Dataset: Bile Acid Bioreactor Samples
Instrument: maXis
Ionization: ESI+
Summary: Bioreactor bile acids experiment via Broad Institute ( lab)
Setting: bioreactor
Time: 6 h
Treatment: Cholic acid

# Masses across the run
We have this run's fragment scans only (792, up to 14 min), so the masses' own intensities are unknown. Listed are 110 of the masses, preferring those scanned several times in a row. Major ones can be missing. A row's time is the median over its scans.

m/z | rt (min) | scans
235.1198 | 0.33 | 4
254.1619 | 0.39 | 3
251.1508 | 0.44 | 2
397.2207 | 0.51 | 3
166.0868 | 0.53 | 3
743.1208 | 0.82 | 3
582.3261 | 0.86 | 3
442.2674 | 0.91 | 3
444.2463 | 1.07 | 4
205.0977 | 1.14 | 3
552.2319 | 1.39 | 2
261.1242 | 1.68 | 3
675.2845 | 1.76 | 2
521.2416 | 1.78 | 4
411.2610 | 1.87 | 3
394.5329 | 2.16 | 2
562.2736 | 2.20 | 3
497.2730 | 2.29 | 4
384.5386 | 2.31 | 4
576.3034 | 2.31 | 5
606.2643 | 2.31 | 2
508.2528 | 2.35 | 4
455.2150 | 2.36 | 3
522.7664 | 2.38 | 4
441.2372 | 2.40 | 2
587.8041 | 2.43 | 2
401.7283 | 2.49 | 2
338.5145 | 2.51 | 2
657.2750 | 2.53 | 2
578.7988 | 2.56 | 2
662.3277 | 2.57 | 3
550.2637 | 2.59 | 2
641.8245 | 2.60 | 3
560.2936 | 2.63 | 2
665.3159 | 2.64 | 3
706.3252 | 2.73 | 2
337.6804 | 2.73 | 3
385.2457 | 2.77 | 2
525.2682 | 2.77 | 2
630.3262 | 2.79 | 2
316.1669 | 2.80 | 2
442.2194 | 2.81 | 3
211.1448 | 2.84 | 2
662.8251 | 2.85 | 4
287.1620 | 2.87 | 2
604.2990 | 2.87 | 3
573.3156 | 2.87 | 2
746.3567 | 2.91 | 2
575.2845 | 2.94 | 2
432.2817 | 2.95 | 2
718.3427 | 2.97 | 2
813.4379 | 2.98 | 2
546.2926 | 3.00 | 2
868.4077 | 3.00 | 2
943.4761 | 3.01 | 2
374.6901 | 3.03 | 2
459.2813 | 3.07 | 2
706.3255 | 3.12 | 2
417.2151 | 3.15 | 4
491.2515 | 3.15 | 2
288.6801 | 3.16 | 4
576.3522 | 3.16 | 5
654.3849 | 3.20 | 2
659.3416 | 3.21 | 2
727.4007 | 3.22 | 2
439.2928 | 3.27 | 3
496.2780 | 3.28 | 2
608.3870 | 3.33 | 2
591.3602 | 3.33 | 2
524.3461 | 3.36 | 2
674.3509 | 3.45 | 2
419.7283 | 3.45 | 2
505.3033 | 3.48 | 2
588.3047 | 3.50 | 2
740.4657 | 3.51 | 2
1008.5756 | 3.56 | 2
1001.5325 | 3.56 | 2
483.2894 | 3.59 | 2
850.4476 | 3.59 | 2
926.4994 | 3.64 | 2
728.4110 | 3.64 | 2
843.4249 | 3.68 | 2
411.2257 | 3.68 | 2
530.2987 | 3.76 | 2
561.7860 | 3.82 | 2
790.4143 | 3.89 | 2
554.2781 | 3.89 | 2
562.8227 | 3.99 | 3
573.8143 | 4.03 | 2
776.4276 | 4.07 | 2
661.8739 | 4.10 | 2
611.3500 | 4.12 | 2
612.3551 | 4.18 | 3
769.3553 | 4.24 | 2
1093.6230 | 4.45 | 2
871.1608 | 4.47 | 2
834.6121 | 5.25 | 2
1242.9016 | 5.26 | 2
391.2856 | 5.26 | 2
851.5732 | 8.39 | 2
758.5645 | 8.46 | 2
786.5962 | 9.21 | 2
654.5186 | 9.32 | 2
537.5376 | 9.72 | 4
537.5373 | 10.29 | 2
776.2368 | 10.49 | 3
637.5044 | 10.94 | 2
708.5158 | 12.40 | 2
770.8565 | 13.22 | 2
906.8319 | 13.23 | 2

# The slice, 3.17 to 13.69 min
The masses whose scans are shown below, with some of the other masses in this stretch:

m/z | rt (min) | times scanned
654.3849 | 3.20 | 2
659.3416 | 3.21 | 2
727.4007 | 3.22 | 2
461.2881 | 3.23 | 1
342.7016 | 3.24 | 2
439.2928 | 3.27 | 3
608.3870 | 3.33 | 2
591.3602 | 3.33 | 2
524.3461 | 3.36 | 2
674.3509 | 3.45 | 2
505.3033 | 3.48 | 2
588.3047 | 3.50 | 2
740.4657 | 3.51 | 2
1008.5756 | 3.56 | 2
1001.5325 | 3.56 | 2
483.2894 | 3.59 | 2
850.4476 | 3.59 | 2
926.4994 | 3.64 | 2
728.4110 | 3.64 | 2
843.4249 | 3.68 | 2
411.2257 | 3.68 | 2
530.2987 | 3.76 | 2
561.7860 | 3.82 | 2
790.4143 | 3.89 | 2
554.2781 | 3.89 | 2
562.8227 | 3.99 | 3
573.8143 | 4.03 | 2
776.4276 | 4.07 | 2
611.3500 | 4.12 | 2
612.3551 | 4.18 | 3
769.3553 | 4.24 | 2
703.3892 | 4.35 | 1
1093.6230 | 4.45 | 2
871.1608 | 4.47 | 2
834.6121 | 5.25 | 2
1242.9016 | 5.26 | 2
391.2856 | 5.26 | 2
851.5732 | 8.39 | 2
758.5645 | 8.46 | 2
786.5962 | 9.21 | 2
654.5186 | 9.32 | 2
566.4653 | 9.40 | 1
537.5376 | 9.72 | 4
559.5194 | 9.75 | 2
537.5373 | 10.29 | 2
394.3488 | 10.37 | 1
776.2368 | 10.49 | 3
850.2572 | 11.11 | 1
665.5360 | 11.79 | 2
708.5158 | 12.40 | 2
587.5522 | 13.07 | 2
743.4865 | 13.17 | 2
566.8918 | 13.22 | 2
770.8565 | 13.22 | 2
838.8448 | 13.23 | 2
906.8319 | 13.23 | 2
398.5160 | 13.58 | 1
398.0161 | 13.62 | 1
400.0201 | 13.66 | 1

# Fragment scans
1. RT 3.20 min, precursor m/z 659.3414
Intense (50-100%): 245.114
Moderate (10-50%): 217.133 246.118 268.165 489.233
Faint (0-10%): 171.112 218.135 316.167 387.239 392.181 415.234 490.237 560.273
Likely CC(NC(=O)C(N)C(C)C)C(=O)N1CCCC1C(=O)NC(Cc1ccccc1)C(=O)N1CCCC1C(=O)NC(CCC(=O)O)C(=O)O or a close isomer (C32H46N6O9, [M+H]+). Estimated probability 0.80. Likely class: Carboxylic acids and derivatives.
Peaks: 217.133 C13H17N2O+; 268.165 C13H22N3O3+; 392.181 C19H26N3O6+; 489.233 C24H33N4O7+

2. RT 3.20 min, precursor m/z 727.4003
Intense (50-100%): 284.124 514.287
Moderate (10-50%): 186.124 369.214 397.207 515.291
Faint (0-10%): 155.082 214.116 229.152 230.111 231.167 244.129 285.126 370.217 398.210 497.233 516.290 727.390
Best ion formula, uncertain: C32H55N8O11+. Estimated probability 0.88.
Peaks: 155.082 C7H11N2O2+; 186.124 C8H16N3O2+; 244.129 C10H18N3O4+; 284.124 C12H18N3O5+; 514.287 C23H40N5O8+; 727.390 C32H55N8O11+ (precursor)

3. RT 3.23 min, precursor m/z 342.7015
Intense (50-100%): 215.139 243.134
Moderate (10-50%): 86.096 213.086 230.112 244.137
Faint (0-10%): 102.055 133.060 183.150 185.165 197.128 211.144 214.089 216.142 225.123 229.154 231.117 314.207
Fragments with one fitting formula: 102.055 C4H8NO2+, 86.096 C5H12N+. No confident formula. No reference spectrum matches.

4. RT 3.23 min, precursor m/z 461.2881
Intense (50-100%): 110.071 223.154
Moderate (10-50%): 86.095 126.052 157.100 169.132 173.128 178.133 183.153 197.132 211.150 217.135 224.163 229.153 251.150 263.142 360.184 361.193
Fragments with one fitting formula: 173.128 C8H17N2O2+. No confident formula. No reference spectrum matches.

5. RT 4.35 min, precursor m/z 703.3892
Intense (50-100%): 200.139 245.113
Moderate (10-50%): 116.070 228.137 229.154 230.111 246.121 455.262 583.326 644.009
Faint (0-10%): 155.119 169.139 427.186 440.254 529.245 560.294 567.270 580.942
Fragments with one fitting formula: 116.070 C5H10NO2+. No confident formula. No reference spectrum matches.

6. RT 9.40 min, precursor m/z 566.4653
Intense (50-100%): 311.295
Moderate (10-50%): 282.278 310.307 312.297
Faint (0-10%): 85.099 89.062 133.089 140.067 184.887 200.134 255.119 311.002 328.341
Best ion formula, uncertain: C30H64NO8+. This scan alone may not settle the call. Estimated probability 0.86.
Peaks: 282.278 C18H36NO+; 311.295 C20H39O2+

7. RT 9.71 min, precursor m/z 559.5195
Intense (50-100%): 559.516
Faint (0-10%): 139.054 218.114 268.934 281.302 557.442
The ion is C34H68N2NaO2+. Another ion of the same compound would help confirm this.

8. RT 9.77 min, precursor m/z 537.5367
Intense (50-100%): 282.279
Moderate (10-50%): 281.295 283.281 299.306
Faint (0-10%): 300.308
Tentatively N-[2-(hexadecanoylamino)ethyl]hexadecanamide, CCCCCCCCCCCCCCCC(=O)NCCNC(=O)CCCCCCCCCCCCCCC or a related isomer (C34H68N2O2, [M+H]+). Estimated probability 0.68. Likely class: Fatty Acyls.
Peaks: 281.295 C18H37N2+; 282.279 C18H36NO+; 299.306 C18H39N2O+

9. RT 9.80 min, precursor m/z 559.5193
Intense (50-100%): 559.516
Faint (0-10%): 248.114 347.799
Elutes with scan 8, and the two masses fit one molecule, C34H68N2O2, as [M+H]+ there and [M+Na]+ here. The ion is then C34H68N2NaO2+.

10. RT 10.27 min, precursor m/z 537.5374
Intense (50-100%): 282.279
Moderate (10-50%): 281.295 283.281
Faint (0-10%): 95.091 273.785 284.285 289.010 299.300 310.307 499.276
Tentatively N-[2-(hexadecanoylamino)ethyl]hexadecanamide, CCCCCCCCCCCCCCCC(=O)NCCNC(=O)CCCCCCCCCCCCCCC or a related isomer (C34H68N2O2, [M+H]+). Estimated probability 0.59. Likely class: Fatty Acyls. This scan alone may not settle the call.
Peaks: 281.295 C18H37N2+; 282.279 C18H36NO+

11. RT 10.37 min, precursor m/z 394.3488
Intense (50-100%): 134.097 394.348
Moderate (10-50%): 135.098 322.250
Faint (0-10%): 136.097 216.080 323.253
Likely DODPA, CC(C)(C)CC(C)(C)c1ccc(Nc2ccc(C(C)(C)CC(C)(C)C)cc2)cc1 (C28H43N, [M+H]+). Estimated probability 0.76. Likely class: Benzene and substituted derivatives. This scan alone may not settle the call.
Structure candidates for C28H43N [M+H]+, most likely first: DODPA, CC(C)(C)CC(C)(C)c1ccc(Nc2ccc(C(C)(C)CC(C)(C)C)cc2)cc1 (0.76); CCC(C)CC(C)(C)c1ccc(Nc2ccc(C(C)(C)CC(C)(C)C)cc2)cc1 (0.08); not listed (0.16)
Peaks: 134.097 C9H12N+; 394.348 C28H44N+ (precursor)

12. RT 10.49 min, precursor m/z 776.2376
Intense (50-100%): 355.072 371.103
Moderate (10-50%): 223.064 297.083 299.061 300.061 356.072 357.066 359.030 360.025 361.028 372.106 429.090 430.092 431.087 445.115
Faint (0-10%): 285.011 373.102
Likely siloxane background ion. Estimated probability 0.95.

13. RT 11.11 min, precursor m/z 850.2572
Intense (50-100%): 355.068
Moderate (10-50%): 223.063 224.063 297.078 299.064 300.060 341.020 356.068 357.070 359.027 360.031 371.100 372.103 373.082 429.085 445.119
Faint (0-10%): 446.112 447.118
Likely siloxane background ion. Estimated probability 0.95.

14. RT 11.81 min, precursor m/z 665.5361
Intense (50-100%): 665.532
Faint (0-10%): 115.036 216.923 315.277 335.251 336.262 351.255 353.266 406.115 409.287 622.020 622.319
Best ion formula, uncertain: C38H74NaO7+. This scan alone may not settle the call.

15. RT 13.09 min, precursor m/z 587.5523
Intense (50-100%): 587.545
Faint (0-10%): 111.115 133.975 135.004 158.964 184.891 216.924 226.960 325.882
Likely inorganic or metal-containing ion. Estimated probability 0.65.

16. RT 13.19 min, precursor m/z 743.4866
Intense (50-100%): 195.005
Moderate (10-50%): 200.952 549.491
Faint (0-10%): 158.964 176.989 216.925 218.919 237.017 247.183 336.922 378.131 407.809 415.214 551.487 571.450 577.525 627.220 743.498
C38H73NaO10P+; most likely C38H73O10P as [M+Na]+. No structure assigned. This scan alone may not settle the call. Estimated probability 0.91.

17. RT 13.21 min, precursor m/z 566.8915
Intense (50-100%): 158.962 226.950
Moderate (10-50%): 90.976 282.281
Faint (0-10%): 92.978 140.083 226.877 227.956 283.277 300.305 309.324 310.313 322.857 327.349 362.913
Likely salt cluster ion. Estimated probability 0.82.

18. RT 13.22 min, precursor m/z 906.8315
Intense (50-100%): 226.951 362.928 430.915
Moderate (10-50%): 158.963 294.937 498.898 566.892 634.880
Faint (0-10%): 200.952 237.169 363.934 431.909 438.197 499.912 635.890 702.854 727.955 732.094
Likely salt cluster ion. This scan alone may not settle the call. Estimated probability 0.82.

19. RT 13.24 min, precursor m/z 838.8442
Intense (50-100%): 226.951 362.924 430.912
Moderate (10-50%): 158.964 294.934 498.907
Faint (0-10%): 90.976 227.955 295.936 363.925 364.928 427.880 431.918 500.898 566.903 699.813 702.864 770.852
Likely salt cluster ion. Estimated probability 0.89.

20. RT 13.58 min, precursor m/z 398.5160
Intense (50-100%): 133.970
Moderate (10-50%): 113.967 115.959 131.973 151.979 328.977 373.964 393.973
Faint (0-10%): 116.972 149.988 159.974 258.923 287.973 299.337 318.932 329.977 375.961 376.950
Likely inorganic or metal-containing ion. Estimated probability 0.80.

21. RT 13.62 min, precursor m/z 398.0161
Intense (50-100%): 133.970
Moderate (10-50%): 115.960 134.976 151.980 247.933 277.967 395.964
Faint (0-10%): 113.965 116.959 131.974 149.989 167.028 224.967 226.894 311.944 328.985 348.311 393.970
Likely inorganic or metal-containing ion. Estimated probability 0.80.

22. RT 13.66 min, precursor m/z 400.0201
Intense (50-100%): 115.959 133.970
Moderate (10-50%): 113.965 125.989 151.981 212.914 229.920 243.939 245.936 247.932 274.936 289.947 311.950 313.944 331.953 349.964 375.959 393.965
Likely inorganic or metal-containing ion. Estimated probability 0.80.

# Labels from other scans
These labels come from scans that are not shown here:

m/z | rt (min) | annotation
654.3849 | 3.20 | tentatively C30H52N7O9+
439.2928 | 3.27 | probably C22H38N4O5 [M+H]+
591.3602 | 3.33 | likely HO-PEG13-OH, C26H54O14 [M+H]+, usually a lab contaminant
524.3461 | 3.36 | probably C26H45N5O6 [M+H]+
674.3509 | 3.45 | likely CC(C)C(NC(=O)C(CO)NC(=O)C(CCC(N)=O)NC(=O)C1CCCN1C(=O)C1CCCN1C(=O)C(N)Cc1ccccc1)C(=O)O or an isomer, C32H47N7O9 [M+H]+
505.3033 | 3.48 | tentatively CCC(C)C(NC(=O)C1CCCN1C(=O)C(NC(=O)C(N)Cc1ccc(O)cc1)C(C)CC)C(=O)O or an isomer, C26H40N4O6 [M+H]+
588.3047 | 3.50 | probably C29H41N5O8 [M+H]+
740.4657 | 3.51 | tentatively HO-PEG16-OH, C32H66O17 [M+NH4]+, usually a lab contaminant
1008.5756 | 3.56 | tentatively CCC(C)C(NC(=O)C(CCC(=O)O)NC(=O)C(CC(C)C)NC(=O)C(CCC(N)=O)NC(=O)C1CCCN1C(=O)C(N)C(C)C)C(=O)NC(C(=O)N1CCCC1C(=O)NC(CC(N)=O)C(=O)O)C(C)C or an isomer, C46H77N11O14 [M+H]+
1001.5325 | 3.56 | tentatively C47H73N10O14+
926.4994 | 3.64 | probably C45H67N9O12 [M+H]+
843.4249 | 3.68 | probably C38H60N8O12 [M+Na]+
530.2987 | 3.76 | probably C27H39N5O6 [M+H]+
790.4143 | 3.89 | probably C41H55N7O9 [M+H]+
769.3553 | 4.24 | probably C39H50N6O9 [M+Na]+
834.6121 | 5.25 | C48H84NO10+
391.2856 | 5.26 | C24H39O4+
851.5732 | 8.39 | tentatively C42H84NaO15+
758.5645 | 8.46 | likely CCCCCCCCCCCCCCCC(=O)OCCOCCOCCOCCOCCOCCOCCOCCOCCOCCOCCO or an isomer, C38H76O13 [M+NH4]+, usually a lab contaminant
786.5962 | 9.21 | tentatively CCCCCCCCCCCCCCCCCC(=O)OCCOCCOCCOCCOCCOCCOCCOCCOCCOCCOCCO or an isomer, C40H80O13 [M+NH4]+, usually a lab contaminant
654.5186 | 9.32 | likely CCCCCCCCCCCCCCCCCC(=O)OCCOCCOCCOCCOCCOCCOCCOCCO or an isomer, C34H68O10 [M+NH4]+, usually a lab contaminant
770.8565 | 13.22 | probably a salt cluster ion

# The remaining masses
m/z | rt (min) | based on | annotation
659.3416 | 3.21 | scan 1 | likely CC(NC(=O)C(N)C(C)C)C(=O)N1CCCC1C(=O)NC(Cc1ccccc1)C(=O)N1CCCC1C(=O)NC(CCC(=O)O)C(=O)O or an isomer, C32H46N6O9 [M+H]+
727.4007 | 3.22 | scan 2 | tentatively C32H55N8O11+
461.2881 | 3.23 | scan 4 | unknown
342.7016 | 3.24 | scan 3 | unknown
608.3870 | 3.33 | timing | probably [M+NH4]+ of the molecule that gives 591.3602 (likely HO-PEG13-OH), usually a lab contaminant
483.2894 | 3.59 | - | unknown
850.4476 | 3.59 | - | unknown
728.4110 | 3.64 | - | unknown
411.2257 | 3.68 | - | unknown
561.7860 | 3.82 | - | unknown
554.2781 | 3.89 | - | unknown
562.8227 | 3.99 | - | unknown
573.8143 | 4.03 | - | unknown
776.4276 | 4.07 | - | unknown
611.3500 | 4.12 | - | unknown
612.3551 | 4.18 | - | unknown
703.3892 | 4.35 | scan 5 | unknown
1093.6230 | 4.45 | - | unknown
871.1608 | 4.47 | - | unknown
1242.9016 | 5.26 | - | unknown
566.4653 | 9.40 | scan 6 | tentatively C30H64NO8+, in a PEG-type series, so probably a contaminant
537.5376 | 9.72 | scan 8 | tentatively N-[2-(hexadecanoylamino)ethyl]hexadecanamide or an isomer, C34H68N2O2 [M+H]+, usually a lab contaminant
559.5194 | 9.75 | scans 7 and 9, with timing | probably [M+Na]+ of the molecule that gives 537.5376 (tentatively N-[2-(hexadecanoylamino)ethyl]hexadecanamide or an isomer), usually a lab contaminant
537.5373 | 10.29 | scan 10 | tentatively N-[2-(hexadecanoylamino)ethyl]hexadecanamide or an isomer, C34H68N2O2 [M+H]+, usually a lab contaminant
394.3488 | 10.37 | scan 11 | likely DODPA, C28H43N [M+H]+, usually a lab contaminant
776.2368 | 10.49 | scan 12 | probably a siloxane background ion
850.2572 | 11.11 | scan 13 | probably a siloxane background ion
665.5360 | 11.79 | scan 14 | tentatively C38H74NaO7+
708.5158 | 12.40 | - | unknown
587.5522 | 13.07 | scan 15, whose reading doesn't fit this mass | unknown
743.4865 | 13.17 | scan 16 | probably C38H73O10P [M+Na]+
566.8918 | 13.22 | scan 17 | probably a salt cluster ion
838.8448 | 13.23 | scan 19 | probably a salt cluster ion
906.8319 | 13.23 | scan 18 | probably a salt cluster ion
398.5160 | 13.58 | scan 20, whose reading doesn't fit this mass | unknown
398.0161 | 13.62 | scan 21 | probably an inorganic or metal-containing ion
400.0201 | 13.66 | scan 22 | probably an inorganic or metal-containing ion

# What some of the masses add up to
- At 3.33 min, 2 masses probably come from one molecule, likely HO-PEG13-OH (C26H54O14), usually a lab contaminant: 591.3602 [M+H]+ and 608.3870 [M+NH4]+.
- At 9.72 min, 2 masses probably come from one molecule, tentatively N-[2-(hexadecanoylamino)ethyl]hexadecanamide or an isomer (C34H68N2O2), usually a lab contaminant: 537.5376 [M+H]+ and 559.5194 [M+Na]+.